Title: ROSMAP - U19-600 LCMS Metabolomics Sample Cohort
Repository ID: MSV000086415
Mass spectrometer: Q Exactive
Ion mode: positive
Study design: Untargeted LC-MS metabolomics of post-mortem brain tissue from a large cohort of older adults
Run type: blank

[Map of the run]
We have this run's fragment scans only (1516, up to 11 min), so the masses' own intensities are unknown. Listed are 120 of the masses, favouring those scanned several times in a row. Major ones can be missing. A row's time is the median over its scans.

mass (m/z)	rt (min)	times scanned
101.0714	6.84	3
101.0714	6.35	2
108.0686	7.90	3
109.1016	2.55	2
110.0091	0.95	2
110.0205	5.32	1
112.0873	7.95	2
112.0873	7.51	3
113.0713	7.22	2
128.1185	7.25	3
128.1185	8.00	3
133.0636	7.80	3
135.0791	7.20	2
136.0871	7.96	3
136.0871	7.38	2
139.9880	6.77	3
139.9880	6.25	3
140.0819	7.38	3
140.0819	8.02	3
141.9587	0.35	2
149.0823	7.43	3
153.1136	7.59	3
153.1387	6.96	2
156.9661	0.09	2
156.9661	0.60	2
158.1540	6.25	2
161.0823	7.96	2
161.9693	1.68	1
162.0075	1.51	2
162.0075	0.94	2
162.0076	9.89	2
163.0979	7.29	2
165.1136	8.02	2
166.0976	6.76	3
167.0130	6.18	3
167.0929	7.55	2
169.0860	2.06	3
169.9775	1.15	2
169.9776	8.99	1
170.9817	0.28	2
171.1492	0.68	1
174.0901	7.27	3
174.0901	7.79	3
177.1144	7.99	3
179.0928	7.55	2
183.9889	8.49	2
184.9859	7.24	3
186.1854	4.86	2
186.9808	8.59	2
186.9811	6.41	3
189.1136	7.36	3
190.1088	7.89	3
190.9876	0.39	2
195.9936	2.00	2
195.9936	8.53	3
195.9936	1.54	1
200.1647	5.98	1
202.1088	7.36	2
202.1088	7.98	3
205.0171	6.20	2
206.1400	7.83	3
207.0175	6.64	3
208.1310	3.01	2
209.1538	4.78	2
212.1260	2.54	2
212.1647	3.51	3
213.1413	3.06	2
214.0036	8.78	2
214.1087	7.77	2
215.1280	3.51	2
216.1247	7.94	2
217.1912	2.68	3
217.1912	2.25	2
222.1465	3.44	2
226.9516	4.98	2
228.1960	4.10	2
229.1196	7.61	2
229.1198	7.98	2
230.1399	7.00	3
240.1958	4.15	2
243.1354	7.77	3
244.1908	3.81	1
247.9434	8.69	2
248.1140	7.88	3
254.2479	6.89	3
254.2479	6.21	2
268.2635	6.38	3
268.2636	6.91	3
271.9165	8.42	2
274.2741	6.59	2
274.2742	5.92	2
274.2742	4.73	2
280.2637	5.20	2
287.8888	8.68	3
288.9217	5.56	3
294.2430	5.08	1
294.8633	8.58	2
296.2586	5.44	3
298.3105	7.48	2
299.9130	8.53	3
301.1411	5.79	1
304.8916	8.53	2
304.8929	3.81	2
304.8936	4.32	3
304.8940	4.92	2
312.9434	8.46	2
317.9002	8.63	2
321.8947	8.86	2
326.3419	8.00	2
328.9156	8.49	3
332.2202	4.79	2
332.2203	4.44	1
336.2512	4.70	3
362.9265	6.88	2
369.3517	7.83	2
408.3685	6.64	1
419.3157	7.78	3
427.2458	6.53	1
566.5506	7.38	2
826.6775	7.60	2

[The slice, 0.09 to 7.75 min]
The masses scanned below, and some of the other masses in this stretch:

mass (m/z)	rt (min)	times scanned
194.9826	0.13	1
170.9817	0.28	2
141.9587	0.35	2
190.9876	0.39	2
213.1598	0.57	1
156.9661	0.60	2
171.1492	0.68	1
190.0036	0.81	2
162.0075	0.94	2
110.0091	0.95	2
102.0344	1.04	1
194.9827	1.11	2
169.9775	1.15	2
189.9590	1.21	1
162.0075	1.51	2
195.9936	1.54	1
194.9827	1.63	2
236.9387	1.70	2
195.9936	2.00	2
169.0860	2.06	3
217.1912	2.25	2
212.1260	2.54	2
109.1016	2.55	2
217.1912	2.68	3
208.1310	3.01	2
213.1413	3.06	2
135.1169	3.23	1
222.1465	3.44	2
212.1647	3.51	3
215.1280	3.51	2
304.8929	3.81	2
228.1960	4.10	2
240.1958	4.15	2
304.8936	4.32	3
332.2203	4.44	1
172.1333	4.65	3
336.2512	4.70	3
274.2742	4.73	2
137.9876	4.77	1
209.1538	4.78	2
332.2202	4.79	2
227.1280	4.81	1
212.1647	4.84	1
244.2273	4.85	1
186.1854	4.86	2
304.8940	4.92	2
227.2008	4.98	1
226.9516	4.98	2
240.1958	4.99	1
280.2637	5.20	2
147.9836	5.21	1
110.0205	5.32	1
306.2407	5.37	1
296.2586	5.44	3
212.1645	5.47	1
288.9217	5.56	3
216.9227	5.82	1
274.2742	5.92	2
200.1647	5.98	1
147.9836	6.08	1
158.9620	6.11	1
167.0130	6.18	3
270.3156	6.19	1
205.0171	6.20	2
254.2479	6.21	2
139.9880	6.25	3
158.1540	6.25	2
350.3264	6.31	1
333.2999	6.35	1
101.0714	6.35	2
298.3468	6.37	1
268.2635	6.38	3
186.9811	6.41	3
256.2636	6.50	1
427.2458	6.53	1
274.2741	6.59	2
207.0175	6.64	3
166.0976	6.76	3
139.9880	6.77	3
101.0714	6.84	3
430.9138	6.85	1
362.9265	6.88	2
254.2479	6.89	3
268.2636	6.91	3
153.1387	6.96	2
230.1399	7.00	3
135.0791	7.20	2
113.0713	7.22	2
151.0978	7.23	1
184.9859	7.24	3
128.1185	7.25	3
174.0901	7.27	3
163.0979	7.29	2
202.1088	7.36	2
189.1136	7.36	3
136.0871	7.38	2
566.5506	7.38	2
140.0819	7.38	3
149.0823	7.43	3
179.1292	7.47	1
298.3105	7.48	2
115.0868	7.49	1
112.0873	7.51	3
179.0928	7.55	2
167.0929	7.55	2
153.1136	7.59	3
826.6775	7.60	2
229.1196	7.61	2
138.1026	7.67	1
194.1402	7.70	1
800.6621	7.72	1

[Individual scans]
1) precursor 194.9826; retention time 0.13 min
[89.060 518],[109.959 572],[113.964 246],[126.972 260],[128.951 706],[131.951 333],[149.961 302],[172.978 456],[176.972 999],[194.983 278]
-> Reads as inorganic or metal-containing ion.

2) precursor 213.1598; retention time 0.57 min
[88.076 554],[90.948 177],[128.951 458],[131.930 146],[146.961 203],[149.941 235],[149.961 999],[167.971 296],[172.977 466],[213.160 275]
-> Tentative composition C11H21N2O2+. Much of the strong signal is not assigned to this ion.

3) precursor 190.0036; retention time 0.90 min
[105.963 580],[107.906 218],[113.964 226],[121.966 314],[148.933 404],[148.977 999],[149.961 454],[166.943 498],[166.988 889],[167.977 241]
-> Reads as inorganic or metal-containing ion.

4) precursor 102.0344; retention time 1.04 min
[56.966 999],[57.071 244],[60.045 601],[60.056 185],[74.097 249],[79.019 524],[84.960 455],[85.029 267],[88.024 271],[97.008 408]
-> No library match. Formula: undetermined.

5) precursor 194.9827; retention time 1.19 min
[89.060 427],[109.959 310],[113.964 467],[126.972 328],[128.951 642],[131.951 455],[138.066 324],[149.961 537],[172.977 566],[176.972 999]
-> Reads as inorganic or metal-containing ion.

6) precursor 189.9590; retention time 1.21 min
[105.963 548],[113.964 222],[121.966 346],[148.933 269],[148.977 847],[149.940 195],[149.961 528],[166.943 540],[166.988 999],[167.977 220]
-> Reads as inorganic or metal-containing ion.

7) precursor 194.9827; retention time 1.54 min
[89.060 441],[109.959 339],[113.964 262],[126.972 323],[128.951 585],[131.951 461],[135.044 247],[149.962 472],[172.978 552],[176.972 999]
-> Reads as inorganic or metal-containing ion.

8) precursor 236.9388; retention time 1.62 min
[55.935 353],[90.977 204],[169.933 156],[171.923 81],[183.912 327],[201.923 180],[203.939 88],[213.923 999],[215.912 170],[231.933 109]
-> Reads as inorganic or metal-containing ion.

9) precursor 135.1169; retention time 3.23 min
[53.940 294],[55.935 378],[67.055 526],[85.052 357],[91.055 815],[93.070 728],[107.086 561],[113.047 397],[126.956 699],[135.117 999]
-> The ion is C10H15+. Possibly formed in the source.
Peak assignments:
  67.055 = C5H7+
  91.055 = C7H7+
  93.070 = C7H9+
  107.086 = C8H11+
  135.117 = C10H15+ (precursor)

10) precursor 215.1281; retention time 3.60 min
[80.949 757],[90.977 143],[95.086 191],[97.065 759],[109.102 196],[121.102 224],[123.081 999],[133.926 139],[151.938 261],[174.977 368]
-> C11H19O4+; most likely C11H18O4 as [M+H]+. No structure assigned.
Peak assignments:
  95.086 = C7H11+
  97.065 = C6H9O+
  109.102 = C8H13+
  121.102 = C9H13+
  123.081 = C8H11O+

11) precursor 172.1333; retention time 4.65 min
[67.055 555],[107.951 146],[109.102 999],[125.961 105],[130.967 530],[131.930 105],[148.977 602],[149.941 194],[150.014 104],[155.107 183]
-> C9H18NO2+; most likely C9H14O2 as [M+NH4]+. No structure assigned. Much of the strong signal is not assigned to this ion.

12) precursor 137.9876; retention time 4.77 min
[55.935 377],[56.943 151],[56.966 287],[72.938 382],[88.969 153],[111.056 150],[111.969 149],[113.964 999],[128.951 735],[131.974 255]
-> Reads as inorganic or metal-containing ion.

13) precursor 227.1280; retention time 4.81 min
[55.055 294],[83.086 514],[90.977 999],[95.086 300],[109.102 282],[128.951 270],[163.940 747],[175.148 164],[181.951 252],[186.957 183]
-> C12H19O4+; most likely C12H18O4 as [M+H]+. No structure assigned. Much of the strong signal is not assigned to this ion.

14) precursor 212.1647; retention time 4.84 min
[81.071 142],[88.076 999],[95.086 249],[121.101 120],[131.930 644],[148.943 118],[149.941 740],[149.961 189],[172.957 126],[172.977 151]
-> The ion is C12H22NO2+. Much of the strong signal is not assigned to this ion.

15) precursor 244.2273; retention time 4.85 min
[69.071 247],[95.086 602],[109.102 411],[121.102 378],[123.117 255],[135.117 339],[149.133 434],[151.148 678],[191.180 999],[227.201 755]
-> The ion is C14H30NO2+.
Peak assignments:
  69.071 = C5H9+
  95.086 = C7H11+
  109.102 = C8H13+
  121.102 = C9H13+
  123.117 = C9H15+
  149.133 = C11H17+
  151.148 = C11H19+
  191.180 = C14H23+
  227.201 = C14H27O2+

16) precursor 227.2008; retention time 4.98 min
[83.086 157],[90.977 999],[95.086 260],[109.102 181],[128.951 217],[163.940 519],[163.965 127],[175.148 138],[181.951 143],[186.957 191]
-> C14H27O2+; most likely C14H26O2 as [M+H]+. No structure assigned. Much of the strong signal is not assigned to this ion.

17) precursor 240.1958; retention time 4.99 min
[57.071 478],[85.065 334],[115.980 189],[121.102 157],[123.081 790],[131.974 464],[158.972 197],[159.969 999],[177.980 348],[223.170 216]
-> C14H26NO2+; most likely C14H22O2 as [M+NH4]+. No structure assigned. Much of the strong signal is not assigned to this ion.

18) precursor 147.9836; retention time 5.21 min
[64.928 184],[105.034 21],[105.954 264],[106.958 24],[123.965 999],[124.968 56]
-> Reads as inorganic or metal-containing ion.

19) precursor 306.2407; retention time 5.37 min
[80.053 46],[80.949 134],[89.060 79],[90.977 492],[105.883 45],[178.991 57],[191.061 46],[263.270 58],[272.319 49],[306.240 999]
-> The ion is C17H33NNaO2+. Another ion of the same compound would help confirm this.

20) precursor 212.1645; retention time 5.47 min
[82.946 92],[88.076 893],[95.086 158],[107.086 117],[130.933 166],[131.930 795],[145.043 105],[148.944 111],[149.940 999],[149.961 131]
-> The ion is C12H22NO2+. Much of the strong signal is not assigned to this ion.

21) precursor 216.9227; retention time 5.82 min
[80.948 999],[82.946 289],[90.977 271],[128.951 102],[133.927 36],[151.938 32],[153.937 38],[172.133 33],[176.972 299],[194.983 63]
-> Reads as salt cluster ion (C2O2ClF3Na3+).

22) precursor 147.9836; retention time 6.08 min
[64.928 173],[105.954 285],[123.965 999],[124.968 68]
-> Reads as inorganic or metal-containing ion.

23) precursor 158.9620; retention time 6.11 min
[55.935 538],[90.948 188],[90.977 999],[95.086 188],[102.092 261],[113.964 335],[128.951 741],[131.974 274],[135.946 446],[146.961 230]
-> Reads as salt cluster ion.

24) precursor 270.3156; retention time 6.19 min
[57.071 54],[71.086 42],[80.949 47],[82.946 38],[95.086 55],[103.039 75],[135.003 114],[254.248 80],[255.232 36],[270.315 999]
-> The ion is C18H40N+.

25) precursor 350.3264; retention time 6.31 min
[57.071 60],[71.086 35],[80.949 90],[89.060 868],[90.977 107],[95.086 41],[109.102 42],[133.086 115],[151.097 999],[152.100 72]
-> C19H44NO4+; most likely C19H40O4 as [M+NH4]+. No structure assigned. Class: Organooxygen compounds.
Ranked candidates for C19H40O4 [M+NH4]+:
  2-[2-(2-tridecoxyethoxy)ethoxy]ethanol, CCCCCCCCCCCCCOCCOCCOCCO, p=50%
  2-[2-(2-tridecan-2-yloxyethoxy)ethoxy]ethanol, CCCCCCCCCCCC(C)OCCOCCOCCO, p=9%
  something else, p=41%
Peak assignments:
  57.071 = C4H9+
  95.086 = C7H11+
  109.102 = C8H13+
  151.097 = C6H15O4+

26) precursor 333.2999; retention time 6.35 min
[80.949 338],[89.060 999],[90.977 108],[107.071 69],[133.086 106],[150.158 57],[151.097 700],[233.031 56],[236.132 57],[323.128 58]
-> Comes out with scan 25, and together they fit one molecule, C19H40O4, as [M+NH4]+ there and [M+H]+ here. Tentatively 2-[2-(2-tridecoxyethoxy)ethoxy]ethanol, CCCCCCCCCCCCCOCCOCCOCCO or a related isomer (C19H40O4, [M+H]+). Class: Organooxygen compounds.
Peak assignments:
  107.071 = C4H11O3+
  151.097 = C6H15O4+

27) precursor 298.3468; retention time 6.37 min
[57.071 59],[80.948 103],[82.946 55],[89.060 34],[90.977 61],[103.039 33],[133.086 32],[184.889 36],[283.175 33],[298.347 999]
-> Tentative composition C20H44N+.

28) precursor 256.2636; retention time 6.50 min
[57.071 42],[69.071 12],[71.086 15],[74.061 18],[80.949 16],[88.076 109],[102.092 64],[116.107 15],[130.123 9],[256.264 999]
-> The ion is C16H34NO+. Class: Fatty Acyls.
Peak assignments:
  57.071 = C4H9+
  69.071 = C5H9+
  71.086 = C5H11+
  74.061 = C3H8NO+
  88.076 = C4H10NO+
  102.092 = C5H12NO+
  116.107 = C6H14NO+
  130.123 = C7H16NO+
  256.264 = C16H34NO+ (precursor)

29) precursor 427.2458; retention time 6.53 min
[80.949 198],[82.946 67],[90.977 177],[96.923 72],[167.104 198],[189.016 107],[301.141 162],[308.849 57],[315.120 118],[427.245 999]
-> The ion is C24H36NaO5+. This scan alone may not settle the call.

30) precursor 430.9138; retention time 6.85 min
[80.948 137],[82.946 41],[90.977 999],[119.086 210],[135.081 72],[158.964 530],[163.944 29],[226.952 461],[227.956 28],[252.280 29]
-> Reads as salt cluster ion.

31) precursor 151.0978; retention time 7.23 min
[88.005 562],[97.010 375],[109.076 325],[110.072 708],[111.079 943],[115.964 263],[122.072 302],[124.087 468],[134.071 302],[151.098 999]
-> The ion is C7H11N4+.
Peak assignments:
  109.076 = C6H9N2+
  110.072 = C5H8N3+
  122.072 = C6H8N3+
  124.087 = C6H10N3+
  134.071 = C7H8N3+
  151.098 = C7H11N4+ (precursor)

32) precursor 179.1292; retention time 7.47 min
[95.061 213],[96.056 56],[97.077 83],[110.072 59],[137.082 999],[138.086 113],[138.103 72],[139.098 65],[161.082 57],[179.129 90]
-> The ion is C9H15N4+.
Peak assignments:
  95.061 = C5H7N2+
  96.056 = C4H6N3+
  97.077 = C5H9N2+
  110.072 = C5H8N3+
  137.082 = C6H9N4+
  138.103 = C7H12N3+
  139.098 = C6H11N4+
  179.129 = C9H15N4+ (precursor)

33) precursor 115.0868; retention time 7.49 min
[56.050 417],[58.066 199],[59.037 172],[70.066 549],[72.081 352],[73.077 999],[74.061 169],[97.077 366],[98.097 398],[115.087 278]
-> C5H11N2O+; most likely C5H10N2O as [M+H]+. No structure assigned.
Peak assignments:
  56.050 = C3H6N+
  58.066 = C3H8N+
  70.066 = C4H8N+
  72.081 = C4H10N+
  73.077 = C3H9N2+
  74.061 = C3H8NO+
  97.077 = C5H9N2+
  115.087 = C5H11N2O+ (precursor)

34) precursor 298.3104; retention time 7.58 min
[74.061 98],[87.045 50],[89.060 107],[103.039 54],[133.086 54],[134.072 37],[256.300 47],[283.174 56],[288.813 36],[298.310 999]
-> Tentative composition C19H40NO+.

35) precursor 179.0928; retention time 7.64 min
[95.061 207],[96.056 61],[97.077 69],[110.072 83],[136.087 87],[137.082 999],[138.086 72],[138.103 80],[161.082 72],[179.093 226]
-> The ion is C8H11N4O+.
Peak assignments:
  95.061 = C5H7N2+
  96.056 = C4H6N3+
  97.077 = C5H9N2+
  110.072 = C5H8N3+
  136.087 = C7H10N3+
  137.082 = C6H9N4+
  161.082 = C8H9N4+
  179.093 = C8H11N4O+ (precursor)

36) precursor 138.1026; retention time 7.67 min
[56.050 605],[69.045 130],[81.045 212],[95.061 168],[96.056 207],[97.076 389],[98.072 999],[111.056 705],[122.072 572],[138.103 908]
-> The ion is C7H12N3+.
Peak assignments:
  56.050 = C3H6N+
  69.045 = C3H5N2+
  81.045 = C4H5N2+
  95.061 = C5H7N2+
  96.056 = C4H6N3+
  97.076 = C5H9N2+
  98.072 = C4H8N3+
  122.072 = C6H8N3+
  138.103 = C7H12N3+ (precursor)

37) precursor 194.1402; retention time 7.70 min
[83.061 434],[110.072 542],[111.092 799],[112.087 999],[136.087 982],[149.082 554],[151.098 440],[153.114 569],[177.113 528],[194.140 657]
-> The ion is C9H16N5+.
Peak assignments:
  83.061 = C4H7N2+
  110.072 = C5H8N3+
  111.092 = C6H11N2+
  112.087 = C5H10N3+
  136.087 = C7H10N3+
  149.082 = C7H9N4+
  151.098 = C7H11N4+
  153.114 = C7H13N4+
  194.140 = C9H16N5+ (precursor)

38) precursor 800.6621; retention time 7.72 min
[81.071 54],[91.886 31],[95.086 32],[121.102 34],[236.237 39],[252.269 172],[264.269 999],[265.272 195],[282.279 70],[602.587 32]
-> Lipid HexCer 40:1;O3 (C46H89NO9, [M+H]+); chains and positions are not fixed.
Peak assignments:
  81.071 = C6H9+
  252.269 = C17H34N+
  264.269 = C18H34N+

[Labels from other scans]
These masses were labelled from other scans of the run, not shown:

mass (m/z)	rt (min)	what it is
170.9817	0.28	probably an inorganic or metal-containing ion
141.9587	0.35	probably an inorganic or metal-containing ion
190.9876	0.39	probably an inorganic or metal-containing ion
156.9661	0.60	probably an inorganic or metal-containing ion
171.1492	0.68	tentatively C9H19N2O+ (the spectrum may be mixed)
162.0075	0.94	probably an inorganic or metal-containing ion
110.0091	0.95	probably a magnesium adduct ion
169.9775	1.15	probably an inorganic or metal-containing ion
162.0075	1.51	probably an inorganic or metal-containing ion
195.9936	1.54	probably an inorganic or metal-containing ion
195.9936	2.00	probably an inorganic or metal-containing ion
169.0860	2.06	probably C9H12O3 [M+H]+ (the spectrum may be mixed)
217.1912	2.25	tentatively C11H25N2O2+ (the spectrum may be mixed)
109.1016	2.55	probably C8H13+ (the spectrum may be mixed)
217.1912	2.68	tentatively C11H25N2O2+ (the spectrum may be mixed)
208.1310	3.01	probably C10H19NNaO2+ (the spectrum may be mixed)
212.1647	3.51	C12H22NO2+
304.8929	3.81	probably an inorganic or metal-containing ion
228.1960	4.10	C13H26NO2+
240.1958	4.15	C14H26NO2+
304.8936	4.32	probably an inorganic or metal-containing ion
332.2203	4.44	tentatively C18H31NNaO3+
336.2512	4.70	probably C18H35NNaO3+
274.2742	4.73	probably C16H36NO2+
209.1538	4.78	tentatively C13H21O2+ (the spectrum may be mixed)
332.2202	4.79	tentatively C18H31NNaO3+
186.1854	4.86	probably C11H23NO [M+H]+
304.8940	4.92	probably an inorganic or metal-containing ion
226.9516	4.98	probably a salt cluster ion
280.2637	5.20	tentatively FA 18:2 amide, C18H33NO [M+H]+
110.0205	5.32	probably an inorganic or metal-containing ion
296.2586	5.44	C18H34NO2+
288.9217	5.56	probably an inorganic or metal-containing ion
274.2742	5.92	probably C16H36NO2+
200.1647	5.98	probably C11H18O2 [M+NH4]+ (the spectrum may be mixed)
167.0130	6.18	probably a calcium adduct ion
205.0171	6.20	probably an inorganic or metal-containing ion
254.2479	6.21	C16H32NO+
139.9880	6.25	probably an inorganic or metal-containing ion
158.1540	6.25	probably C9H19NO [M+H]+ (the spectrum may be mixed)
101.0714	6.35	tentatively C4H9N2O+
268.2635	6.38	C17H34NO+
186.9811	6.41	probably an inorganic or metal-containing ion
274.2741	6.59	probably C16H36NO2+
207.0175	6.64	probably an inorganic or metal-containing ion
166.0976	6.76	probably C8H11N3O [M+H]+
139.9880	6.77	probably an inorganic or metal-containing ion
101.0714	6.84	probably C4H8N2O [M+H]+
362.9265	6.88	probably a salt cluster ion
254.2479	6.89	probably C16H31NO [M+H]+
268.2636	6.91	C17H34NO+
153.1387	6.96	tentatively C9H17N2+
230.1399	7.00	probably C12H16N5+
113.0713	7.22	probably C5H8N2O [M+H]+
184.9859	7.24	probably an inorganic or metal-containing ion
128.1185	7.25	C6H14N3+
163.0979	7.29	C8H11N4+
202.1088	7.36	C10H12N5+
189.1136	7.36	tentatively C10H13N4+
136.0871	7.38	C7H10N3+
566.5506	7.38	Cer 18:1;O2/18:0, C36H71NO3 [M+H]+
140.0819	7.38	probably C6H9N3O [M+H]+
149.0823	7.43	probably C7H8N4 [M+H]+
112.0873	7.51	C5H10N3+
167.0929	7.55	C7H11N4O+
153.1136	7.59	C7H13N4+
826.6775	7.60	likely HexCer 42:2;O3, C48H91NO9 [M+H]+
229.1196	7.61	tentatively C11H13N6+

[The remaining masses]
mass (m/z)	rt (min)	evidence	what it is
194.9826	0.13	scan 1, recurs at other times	probably an inorganic or metal-containing ion (perhaps background, or a peak's tail)
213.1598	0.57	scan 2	tentatively C11H21N2O2+ (the spectrum may be mixed)
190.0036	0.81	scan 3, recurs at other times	probably an inorganic or metal-containing ion (perhaps background, or a peak's tail)
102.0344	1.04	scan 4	unknown
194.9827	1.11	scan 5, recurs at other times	probably an inorganic or metal-containing ion (perhaps background, or a peak's tail)
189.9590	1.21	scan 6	probably an inorganic or metal-containing ion
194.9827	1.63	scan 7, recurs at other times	probably an inorganic or metal-containing ion (perhaps background, or a peak's tail)
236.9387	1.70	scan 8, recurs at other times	probably an inorganic or metal-containing ion (perhaps background, or a peak's tail)
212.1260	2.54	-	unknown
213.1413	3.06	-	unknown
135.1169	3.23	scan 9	C10H15+
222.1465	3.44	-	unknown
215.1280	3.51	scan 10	probably C11H18O4 [M+H]+
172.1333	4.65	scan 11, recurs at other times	probably C9H14O2 [M+NH4]+ (the spectrum may be mixed) (perhaps background, or a peak's tail)
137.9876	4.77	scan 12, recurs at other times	probably an inorganic or metal-containing ion (perhaps background, or a peak's tail)
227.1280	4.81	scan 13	probably C12H18O4 [M+H]+ (the spectrum may be mixed)
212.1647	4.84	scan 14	probably C12H22NO2+ (the spectrum may be mixed)
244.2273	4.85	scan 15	C14H30NO2+
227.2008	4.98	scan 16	probably C14H26O2 [M+H]+ (the spectrum may be mixed)
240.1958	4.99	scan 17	probably C14H22O2 [M+NH4]+ (the spectrum may be mixed)
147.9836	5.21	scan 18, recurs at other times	probably an inorganic or metal-containing ion (perhaps background, or a peak's tail)
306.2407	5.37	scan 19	probably C17H33NNaO2+
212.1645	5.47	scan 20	probably C12H22NO2+ (the spectrum may be mixed)
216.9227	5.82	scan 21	probably a salt cluster ion
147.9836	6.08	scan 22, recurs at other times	probably an inorganic or metal-containing ion (perhaps background, or a peak's tail)
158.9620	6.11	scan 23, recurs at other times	probably a salt cluster ion (perhaps background, or a peak's tail)
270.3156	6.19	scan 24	probably C18H40N+
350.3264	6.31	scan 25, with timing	probably [M+NH4]+ of the molecule that gives 333.2999 (tentatively 2-[2-(2-tridecoxyethoxy)ethoxy]ethanol or an isomer), usually a lab contaminant
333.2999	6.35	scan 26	tentatively 2-[2-(2-tridecoxyethoxy)ethoxy]ethanol or an isomer, C19H40O4 [M+H]+, usually a lab contaminant
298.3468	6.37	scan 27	tentatively C20H44N+
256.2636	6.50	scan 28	C16H34NO+
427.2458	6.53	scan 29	probably C24H36NaO5+
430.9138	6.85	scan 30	probably a salt cluster ion
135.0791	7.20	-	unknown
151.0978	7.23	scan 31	C7H11N4+
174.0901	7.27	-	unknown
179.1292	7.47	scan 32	C9H15N4+
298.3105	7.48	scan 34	tentatively C19H40NO+
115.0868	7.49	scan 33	probably C5H10N2O [M+H]+
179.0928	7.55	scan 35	C8H11N4O+
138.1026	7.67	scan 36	C7H12N3+
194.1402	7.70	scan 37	C9H16N5+
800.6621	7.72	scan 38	HexCer 40:1;O3, C46H89NO9 [M+H]+

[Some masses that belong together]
- At 6.35 min, 2 masses probably come from one molecule, tentatively 2-[2-(2-tridecoxyethoxy)ethoxy]ethanol or an isomer (C19H40O4), usually a lab contaminant: 333.2999 [M+H]+ and 350.3264 [M+NH4]+.